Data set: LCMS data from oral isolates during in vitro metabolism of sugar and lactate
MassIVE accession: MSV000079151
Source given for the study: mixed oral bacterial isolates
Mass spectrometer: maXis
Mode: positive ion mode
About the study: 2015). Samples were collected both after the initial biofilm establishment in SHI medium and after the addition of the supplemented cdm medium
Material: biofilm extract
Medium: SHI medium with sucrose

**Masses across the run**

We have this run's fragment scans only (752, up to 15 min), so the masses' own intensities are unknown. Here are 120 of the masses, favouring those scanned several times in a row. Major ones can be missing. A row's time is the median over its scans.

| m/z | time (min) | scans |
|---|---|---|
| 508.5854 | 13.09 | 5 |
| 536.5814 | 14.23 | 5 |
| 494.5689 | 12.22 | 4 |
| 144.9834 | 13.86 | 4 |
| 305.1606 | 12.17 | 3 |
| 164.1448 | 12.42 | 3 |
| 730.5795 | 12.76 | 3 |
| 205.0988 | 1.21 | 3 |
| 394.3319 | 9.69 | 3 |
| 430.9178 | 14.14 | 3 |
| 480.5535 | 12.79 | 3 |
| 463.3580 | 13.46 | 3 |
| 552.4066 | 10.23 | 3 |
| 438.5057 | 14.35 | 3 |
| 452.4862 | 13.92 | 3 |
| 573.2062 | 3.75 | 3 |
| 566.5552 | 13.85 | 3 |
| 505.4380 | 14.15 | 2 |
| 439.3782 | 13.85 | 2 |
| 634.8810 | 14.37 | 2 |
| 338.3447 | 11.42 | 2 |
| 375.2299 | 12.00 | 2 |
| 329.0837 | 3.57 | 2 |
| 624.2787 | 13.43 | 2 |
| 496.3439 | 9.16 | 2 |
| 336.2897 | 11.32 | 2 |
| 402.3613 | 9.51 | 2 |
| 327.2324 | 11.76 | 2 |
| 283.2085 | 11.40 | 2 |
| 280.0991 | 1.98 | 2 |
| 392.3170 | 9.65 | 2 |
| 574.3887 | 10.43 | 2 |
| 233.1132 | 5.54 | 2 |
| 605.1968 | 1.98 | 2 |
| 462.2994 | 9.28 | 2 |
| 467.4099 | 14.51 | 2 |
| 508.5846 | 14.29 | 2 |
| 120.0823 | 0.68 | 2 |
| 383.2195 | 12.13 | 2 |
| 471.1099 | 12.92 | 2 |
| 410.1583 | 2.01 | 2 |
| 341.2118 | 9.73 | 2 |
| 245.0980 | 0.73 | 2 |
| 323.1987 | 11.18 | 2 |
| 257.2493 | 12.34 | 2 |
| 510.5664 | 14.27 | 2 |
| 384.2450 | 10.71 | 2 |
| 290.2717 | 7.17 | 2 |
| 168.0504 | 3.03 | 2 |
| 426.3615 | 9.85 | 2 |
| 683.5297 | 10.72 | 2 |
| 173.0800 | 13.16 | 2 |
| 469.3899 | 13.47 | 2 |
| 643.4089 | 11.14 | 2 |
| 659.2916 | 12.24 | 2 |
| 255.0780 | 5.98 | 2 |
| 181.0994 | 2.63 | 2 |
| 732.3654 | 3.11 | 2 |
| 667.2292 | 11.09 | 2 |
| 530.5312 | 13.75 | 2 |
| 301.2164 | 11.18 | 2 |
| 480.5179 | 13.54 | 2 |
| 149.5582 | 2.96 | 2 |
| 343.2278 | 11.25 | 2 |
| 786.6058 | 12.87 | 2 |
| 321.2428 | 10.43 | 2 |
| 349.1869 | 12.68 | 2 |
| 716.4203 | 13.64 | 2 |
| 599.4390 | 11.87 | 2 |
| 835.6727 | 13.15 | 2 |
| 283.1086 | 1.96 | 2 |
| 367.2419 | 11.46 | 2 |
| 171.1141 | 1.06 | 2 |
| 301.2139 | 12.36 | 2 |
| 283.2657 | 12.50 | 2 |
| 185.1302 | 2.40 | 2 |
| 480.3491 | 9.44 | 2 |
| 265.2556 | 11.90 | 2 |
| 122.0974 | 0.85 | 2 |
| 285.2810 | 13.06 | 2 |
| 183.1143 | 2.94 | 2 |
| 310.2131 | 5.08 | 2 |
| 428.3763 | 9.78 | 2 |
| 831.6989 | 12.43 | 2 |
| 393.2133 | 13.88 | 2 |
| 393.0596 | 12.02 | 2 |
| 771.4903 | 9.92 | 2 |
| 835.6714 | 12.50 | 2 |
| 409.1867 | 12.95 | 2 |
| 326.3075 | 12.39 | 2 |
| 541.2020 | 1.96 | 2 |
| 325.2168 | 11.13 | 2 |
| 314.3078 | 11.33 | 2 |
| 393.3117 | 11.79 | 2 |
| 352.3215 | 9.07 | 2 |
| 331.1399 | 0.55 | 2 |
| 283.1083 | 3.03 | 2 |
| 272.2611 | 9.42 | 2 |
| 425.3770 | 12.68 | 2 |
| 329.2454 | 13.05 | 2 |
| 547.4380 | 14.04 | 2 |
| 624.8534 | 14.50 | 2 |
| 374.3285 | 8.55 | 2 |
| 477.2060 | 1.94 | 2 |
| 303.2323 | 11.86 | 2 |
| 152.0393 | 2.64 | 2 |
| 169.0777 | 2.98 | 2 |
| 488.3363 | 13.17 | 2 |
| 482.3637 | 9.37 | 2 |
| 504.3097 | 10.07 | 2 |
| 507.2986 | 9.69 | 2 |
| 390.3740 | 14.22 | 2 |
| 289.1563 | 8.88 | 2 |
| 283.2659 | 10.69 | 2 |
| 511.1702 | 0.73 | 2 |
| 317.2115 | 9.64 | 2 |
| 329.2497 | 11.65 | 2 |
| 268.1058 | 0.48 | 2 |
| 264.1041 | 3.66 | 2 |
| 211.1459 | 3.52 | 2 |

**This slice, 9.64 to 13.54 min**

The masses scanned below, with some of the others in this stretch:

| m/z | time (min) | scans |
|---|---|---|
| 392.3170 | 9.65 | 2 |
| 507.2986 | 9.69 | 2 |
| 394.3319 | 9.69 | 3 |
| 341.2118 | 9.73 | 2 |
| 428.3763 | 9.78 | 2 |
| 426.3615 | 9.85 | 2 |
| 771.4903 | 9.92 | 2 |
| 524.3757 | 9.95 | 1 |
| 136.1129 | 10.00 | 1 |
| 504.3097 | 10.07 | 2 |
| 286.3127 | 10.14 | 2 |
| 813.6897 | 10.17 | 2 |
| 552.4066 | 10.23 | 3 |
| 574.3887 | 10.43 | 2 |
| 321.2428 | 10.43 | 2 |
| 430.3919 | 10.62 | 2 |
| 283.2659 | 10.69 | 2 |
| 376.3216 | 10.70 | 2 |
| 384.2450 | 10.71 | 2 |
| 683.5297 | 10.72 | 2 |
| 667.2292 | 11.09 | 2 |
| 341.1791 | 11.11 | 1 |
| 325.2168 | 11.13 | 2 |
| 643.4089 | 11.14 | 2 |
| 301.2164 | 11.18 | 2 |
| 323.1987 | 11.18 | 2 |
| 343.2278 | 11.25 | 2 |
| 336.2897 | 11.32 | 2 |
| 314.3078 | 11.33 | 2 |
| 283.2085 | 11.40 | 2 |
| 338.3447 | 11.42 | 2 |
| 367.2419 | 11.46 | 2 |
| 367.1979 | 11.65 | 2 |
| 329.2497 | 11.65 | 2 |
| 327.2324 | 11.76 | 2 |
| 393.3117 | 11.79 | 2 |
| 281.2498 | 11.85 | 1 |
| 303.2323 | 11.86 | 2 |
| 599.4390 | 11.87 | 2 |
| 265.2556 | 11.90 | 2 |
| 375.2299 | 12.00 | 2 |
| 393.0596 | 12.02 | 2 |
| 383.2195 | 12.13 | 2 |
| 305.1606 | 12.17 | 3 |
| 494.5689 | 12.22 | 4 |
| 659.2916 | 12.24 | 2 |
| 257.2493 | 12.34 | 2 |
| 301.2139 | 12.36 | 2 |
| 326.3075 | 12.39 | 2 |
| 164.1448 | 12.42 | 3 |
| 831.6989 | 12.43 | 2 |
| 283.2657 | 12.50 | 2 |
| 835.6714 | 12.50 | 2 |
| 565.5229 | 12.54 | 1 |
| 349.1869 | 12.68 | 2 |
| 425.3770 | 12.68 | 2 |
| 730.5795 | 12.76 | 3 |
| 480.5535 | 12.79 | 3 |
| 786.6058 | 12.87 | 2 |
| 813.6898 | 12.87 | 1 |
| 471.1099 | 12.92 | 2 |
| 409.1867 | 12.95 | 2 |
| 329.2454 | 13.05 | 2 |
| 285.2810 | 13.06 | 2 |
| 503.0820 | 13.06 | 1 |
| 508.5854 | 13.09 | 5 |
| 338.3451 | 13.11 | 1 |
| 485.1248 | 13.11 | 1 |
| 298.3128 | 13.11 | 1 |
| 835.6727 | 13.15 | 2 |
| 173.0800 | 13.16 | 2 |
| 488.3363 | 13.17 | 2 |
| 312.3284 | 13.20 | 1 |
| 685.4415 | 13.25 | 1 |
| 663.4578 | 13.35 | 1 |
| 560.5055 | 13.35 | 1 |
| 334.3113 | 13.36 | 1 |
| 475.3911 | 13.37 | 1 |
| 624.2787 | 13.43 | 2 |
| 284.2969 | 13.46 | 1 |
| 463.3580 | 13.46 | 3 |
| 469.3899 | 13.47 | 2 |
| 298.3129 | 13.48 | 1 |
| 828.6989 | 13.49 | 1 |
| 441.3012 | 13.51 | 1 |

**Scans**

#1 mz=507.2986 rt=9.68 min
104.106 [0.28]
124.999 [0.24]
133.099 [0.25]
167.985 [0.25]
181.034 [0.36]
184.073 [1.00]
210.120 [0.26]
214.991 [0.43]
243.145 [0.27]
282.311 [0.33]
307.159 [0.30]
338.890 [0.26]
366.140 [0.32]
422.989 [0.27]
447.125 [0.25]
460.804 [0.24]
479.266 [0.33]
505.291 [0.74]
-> Mass differences fit C2H4 to 479.266. Fragments with one fitting formula: 104.106 C5H14NO+. No formula scored well. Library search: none.

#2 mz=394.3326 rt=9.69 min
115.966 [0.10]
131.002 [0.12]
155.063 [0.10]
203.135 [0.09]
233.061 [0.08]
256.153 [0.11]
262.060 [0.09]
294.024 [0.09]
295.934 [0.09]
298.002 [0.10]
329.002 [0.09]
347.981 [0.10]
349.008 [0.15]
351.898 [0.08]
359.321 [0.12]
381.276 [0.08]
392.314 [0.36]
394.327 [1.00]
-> Tentative composition C22H45NNaO3+. This ion alone may not settle the call.

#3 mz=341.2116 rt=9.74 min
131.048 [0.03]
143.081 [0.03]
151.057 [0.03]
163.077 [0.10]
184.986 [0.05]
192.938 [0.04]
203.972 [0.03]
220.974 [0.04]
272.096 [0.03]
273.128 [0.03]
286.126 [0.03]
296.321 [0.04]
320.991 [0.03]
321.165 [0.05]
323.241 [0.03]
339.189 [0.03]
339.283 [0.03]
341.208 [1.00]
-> Tentative composition C22H29O3+. This scan alone may not settle the call.

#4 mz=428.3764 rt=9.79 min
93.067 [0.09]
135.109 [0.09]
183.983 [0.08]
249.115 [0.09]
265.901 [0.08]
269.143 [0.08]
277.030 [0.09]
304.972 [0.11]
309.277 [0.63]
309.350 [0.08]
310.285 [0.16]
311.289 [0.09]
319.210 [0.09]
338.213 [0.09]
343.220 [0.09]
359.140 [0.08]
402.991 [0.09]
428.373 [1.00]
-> Assigned product ions: 309.350 C22H45+, 309.277 C20H37O2+. Tentative composition C25H50NO4+.

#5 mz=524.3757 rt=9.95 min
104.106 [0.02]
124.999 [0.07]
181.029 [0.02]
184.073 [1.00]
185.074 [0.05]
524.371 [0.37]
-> Fragments are those of a lysophosphatidylcholine. Mass fits LPC 18:0, C26H54NO7P, as [M+H]+. Branching and the place of the chain on the backbone are not determined.

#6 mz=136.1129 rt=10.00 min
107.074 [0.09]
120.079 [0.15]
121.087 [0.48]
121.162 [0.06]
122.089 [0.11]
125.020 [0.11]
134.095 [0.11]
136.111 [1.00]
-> The ion is C9H14N+. Likely class: Pyridines and derivatives.

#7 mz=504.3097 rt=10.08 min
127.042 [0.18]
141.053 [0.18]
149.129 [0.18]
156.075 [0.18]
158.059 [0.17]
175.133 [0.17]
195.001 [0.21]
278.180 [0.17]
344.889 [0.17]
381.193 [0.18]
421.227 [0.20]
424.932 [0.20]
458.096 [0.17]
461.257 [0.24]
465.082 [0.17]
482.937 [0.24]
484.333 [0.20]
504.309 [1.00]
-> Tentative composition C23H48NNaO7P+. This scan alone may not settle the call.

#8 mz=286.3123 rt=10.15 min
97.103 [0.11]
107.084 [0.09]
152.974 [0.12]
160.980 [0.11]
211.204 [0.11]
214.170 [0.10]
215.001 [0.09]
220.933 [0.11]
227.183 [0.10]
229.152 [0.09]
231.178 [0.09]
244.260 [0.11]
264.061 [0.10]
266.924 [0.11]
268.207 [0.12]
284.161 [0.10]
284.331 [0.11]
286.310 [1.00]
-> Tentative composition C18H40NO+. This scan alone may not settle the call.

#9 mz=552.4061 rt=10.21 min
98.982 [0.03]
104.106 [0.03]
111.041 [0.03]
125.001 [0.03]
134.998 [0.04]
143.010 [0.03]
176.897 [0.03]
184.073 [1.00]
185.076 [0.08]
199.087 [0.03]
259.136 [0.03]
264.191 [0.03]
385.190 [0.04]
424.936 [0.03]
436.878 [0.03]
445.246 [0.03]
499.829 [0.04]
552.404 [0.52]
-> Lipid: LPC 20:0 (C28H58NO7P, [M+H]+).

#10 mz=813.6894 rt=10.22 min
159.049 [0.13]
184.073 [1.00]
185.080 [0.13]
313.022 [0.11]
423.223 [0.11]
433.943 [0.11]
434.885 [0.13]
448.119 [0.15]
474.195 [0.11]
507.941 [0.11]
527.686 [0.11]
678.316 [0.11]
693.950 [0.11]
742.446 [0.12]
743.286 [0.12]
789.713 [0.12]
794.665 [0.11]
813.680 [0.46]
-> Level 3: SM 42:2;O2 | C47H93N2O6P | [M+H]+. Sum composition; the individual chains are not resolved.

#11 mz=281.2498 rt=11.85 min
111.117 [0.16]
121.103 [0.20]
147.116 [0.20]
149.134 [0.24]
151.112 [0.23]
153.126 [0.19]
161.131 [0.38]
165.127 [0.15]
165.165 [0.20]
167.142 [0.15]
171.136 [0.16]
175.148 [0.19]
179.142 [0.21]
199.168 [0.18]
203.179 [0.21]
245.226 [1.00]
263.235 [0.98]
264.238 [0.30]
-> Losses: H2O (water) to 263.235, H4O2 (two waters) to 245.226. [M+H]+ of C18H32O2. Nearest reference: FA 18:2; the fit is partial.

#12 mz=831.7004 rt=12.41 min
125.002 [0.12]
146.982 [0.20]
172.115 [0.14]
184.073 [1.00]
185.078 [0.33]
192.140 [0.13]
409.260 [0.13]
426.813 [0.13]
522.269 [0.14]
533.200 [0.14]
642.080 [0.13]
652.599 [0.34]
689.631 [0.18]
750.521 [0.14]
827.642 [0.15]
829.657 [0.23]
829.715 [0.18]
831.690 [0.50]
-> Tentatively the lipid SM 42:0;O4 (C47H97N2O8P, [M+H-H2O]+).

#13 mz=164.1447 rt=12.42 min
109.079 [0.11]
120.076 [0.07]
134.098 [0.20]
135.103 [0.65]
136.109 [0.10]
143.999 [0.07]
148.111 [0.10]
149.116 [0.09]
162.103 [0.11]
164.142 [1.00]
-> Likely formula C11H17N ([M+H]+, ion C11H18N+). This scan alone may not settle the call.

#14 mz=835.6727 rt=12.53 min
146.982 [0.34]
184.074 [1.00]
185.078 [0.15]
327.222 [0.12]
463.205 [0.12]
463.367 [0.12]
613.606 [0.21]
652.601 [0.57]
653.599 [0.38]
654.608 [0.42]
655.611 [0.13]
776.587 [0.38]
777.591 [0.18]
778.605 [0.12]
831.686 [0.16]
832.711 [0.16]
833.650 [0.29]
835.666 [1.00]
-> Assigned ions: 778.605 C46H85NO6P+, 776.587 C46H83NO6P+. Tentatively the lipid SM 44:5;O2 (C49H91N2O6P, [M+H]+).

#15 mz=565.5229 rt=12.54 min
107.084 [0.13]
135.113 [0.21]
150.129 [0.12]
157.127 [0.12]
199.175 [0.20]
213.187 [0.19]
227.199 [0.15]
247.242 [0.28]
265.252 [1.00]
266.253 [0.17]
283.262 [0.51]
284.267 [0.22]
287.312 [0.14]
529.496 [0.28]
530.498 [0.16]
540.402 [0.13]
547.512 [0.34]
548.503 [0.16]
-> Assigned product ions: 283.262 C18H35O2+, 265.252 C18H33O+. The ion is C36H69O4+.

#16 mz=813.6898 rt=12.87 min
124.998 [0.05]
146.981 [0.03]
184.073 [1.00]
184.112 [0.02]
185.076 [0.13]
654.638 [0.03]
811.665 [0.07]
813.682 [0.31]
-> [M+H]+ of SM 42:2;O2, C47H93N2O6P.

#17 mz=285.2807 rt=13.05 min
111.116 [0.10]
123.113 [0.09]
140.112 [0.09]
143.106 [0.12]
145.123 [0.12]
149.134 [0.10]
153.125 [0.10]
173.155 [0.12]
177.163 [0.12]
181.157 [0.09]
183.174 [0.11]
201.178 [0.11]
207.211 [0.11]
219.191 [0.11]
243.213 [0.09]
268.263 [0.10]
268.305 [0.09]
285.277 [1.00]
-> Fragment formulas: 207.211 C15H27+, 183.174 C12H23O+, 173.155 C10H21O2+, 153.125 C10H17O+, 145.123 C8H17O2+, 143.106 C8H15O2+. Tentative composition C18H37O2+.

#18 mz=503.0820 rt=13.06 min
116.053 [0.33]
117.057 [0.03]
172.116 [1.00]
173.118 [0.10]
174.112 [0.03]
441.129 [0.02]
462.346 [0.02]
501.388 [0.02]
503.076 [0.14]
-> Candidate ion formulas, none certain: C19H23N2O10S2+ 0.11. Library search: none.

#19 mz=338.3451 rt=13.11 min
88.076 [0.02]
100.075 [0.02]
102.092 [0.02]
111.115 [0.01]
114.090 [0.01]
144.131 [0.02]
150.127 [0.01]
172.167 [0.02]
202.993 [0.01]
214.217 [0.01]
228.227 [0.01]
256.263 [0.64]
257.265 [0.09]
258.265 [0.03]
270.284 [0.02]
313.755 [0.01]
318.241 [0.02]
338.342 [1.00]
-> [M+H]+ of C22H43NO; probably N-cyclohexylhexadecanamide, CCCCCCCCCCCCCCCC(=O)NC1CCCCC1 or a near isomer.

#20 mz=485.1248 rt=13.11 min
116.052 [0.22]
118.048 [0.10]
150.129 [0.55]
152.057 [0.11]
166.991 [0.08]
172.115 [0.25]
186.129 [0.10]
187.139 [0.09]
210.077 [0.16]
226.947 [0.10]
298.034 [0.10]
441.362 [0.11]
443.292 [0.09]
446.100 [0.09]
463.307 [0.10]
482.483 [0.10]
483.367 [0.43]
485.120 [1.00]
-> Fragments with one fitting formula: 150.129 C10H16N+, 118.048 C4H8NO3+. No formula scored well. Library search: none.

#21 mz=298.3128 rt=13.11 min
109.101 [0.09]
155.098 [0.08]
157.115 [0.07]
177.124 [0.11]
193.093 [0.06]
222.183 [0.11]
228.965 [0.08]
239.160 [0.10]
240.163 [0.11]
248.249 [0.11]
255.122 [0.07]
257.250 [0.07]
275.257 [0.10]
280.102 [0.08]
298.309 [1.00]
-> Tentative composition C19H40NO+. This scan alone may not settle the call.

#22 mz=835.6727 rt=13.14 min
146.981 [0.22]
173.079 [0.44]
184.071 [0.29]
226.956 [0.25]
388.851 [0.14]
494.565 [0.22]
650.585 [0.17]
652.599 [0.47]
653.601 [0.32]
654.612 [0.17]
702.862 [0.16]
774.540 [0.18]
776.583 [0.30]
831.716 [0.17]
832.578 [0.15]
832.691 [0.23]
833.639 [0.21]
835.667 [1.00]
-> Fragments: 494.565 C34H72N+, 184.071 C5H15NO4P+. Tentatively the lipid SM 44:4;O3 (C49H93N2O7P, [M+H-H2O]+).

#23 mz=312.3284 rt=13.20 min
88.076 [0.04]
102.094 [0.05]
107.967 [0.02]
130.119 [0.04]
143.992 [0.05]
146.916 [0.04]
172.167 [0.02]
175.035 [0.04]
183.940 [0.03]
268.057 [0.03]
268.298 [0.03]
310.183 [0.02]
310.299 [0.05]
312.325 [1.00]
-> Tentative composition C20H42NO+. This scan alone may not settle the call.

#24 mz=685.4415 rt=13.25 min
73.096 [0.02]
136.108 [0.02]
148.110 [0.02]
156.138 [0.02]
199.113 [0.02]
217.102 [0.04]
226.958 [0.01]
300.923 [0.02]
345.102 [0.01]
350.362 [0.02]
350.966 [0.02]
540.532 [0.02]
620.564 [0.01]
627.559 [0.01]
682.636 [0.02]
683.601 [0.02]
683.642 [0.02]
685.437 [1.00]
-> Tentative composition C42H63NaO4P+. This ion alone may not settle the call.

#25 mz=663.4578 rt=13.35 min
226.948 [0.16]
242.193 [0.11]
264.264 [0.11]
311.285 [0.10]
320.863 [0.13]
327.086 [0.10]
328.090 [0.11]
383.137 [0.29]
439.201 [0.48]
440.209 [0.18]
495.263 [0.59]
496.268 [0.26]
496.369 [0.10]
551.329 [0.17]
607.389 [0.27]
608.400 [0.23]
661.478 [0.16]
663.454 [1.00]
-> Mass differences fit C4H8 to 607.389. Fragment formulas: 495.263 C30H40O4P+, 439.201 C26H32O4P+, 383.137 C22H24O4P+. Likely formula C42H63O4P ([M+H]+, ion C42H64O4P+). Likely class: Organic phosphoric acids and derivatives.
Candidates for C42H63O4P [M+H]+, with the chance of each:
  Tris(2,4-di-tert-butylphenyl)phosphate, CC(C)(C)c1ccc(OP(=O)(Oc2ccc(C(C)(C)C)cc2C(C)(C)C)Oc2ccc(C(C)(C)C)cc2C(C)(C)C)c(C(C)(C)C)c1 0.19
  tris(2,5-ditert-butylphenyl) phosphate, CC(C)(C)c1ccc(C(C)(C)C)c(OP(=O)(Oc2cc(C(C)(C)C)ccc2C(C)(C)C)Oc2cc(C(C)(C)C)ccc2C(C)(C)C)c1 0.03
  none of these 0.78

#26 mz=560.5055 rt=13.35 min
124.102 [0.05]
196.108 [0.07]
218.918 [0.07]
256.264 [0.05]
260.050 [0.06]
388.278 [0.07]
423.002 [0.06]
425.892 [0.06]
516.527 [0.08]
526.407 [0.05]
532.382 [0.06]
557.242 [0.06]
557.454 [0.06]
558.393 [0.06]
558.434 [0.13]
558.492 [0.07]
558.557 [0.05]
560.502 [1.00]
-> The ion is C34H67NNaO3+. This ion alone may not settle the call.

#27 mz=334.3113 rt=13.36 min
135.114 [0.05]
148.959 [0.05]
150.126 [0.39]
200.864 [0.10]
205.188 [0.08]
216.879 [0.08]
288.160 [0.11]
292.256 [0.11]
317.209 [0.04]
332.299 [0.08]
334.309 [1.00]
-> Tentative composition C20H41NNaO+. This ion alone may not settle the call.

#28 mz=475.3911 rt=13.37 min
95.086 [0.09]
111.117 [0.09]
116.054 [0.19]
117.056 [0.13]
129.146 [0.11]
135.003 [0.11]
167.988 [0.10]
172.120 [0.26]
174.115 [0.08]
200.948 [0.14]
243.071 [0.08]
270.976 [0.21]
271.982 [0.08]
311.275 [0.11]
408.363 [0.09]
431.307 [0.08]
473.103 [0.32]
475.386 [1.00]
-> Fragments with one fitting formula: 111.117 C8H15+, 95.086 C7H11+. No formula scored well. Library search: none.

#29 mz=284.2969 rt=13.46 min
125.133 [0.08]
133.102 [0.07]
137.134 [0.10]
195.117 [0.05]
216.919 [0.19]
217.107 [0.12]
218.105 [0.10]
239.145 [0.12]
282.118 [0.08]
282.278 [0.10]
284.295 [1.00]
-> The ion is C18H38NO+. This scan alone may not settle the call.

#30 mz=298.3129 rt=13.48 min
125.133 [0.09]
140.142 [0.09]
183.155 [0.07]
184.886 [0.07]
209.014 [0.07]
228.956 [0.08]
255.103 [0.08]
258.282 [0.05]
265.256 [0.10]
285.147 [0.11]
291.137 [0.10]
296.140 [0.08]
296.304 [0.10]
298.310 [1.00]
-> Tentative composition C19H40NO+. This scan alone may not settle the call.

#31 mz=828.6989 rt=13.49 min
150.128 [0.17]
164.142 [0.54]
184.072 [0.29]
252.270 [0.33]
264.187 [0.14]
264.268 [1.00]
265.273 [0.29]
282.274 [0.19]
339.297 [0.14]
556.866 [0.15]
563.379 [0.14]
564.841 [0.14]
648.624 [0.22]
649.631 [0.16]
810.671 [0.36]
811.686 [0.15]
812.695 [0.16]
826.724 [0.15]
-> Mass differences fit C6H12O6 to 648.624. Peaks explained: 264.268 C18H34N+, 164.142 C11H18N+. Likely the lipid HexCer 42:1;O3 (C48H93NO9, [M+H]+).

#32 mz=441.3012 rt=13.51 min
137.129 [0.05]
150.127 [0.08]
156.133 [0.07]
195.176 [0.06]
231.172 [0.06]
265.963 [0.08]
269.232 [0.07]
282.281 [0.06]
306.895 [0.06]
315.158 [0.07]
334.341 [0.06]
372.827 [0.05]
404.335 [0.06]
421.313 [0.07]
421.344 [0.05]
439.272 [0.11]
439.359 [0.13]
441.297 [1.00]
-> Tentative composition C28H41O4+. May be an in-source fragment.

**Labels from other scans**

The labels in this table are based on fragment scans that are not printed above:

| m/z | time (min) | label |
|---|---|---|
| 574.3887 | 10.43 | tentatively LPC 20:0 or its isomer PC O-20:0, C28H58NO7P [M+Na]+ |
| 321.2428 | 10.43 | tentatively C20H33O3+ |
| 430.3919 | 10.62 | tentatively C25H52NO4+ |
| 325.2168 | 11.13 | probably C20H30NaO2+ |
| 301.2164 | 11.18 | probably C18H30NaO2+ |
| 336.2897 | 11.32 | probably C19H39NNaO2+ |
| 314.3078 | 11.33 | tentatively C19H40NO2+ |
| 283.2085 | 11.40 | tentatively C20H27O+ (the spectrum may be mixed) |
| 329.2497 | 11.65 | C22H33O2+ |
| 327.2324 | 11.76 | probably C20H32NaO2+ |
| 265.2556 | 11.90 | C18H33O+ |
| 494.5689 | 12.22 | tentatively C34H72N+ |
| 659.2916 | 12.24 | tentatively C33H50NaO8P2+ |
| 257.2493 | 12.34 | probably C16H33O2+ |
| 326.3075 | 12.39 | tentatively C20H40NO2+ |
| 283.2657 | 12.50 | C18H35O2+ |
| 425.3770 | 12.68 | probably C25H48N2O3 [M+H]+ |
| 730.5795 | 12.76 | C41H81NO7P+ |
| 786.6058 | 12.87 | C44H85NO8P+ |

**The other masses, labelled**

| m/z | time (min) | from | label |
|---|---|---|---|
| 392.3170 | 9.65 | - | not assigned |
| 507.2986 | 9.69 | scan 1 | not assigned |
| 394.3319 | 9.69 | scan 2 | tentatively C22H45NNaO3+ |
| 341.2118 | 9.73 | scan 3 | tentatively C22H29O3+ |
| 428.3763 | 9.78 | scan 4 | tentatively C25H50NO4+ |
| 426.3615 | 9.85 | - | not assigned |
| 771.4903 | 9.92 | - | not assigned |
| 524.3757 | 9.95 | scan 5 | LPC 18:0, C26H54NO7P [M+H]+ |
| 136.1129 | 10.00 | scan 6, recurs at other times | C9H14N+ (perhaps background, or a peak's tail) |
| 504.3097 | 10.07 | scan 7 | tentatively C23H48NNaO7P+ |
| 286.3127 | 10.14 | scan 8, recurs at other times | tentatively C18H40NO+ (perhaps background, or a peak's tail) |
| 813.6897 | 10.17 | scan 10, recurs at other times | SM 42:2;O2, C47H93N2O6P [M+H]+ (perhaps background, or a peak's tail) |
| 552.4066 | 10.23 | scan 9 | LPC 20:0, C28H58NO7P [M+H]+ |
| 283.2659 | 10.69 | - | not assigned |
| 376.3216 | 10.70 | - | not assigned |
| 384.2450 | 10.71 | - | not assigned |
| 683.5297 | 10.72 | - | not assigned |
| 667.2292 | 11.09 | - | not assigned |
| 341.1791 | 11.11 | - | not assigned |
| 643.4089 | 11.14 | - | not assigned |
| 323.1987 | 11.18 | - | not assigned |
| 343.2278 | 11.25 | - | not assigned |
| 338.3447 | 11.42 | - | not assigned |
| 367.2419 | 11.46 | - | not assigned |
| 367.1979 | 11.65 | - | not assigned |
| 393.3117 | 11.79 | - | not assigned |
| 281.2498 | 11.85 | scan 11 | tentatively FA 18:2 or an isomer, C18H32O2 [M+H]+ |
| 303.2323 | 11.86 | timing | probably [M+Na]+ of the molecule that gives 281.2498 (tentatively FA 18:2 or an isomer) |
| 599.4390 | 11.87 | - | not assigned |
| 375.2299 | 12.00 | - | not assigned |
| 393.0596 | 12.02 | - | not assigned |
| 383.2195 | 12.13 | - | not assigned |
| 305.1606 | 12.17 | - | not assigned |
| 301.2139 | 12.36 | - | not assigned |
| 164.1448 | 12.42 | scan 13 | probably C11H17N [M+H]+ |
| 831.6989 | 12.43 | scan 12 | tentatively SM 42:0;O4, C47H97N2O8P [M+H-H2O]+ |
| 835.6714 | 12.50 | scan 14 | tentatively SM 44:5;O2, C49H91N2O6P [M+H]+ |
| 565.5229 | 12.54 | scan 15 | C36H69O4+ |
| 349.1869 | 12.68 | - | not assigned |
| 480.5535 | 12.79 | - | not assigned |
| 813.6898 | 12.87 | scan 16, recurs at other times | SM 42:2;O2, C47H93N2O6P [M+H]+ (perhaps background, or a peak's tail) |
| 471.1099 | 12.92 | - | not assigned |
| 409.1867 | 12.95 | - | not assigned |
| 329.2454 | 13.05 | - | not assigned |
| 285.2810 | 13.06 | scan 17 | tentatively C18H37O2+ |
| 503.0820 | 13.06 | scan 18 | not assigned |
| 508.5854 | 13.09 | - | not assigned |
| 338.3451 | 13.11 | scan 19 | likely N-cyclohexylhexadecanamide or an isomer, C22H43NO [M+H]+, usually a lab contaminant |
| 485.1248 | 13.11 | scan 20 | not assigned |
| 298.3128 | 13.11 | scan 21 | tentatively C19H40NO+ |
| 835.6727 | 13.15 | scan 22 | tentatively SM 44:4;O3, C49H93N2O7P [M+H-H2O]+ |
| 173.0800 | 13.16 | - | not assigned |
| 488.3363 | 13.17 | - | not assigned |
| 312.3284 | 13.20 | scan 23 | tentatively C20H42NO+ |
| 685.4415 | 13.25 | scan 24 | tentatively C42H63NaO4P+ |
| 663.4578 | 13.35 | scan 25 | probably C42H63O4P [M+H]+ |
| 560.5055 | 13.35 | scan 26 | probably C34H67NNaO3+ |
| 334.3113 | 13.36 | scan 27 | tentatively C20H41NNaO+ |
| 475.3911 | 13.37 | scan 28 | not assigned |
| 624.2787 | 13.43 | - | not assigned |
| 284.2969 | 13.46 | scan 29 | probably C18H38NO+ |
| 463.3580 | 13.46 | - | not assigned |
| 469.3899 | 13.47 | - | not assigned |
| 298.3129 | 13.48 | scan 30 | tentatively C19H40NO+ |
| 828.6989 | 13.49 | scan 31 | likely HexCer 42:1;O3, C48H93NO9 [M+H]+ |
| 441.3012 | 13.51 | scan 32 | tentatively C28H41O4+ |

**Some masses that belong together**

- At 11.85 min, 2 masses probably come from one molecule, tentatively FA 18:2 or an isomer (C18H32O2): 281.2498 [M+H]+ and 303.2323 [M+Na]+.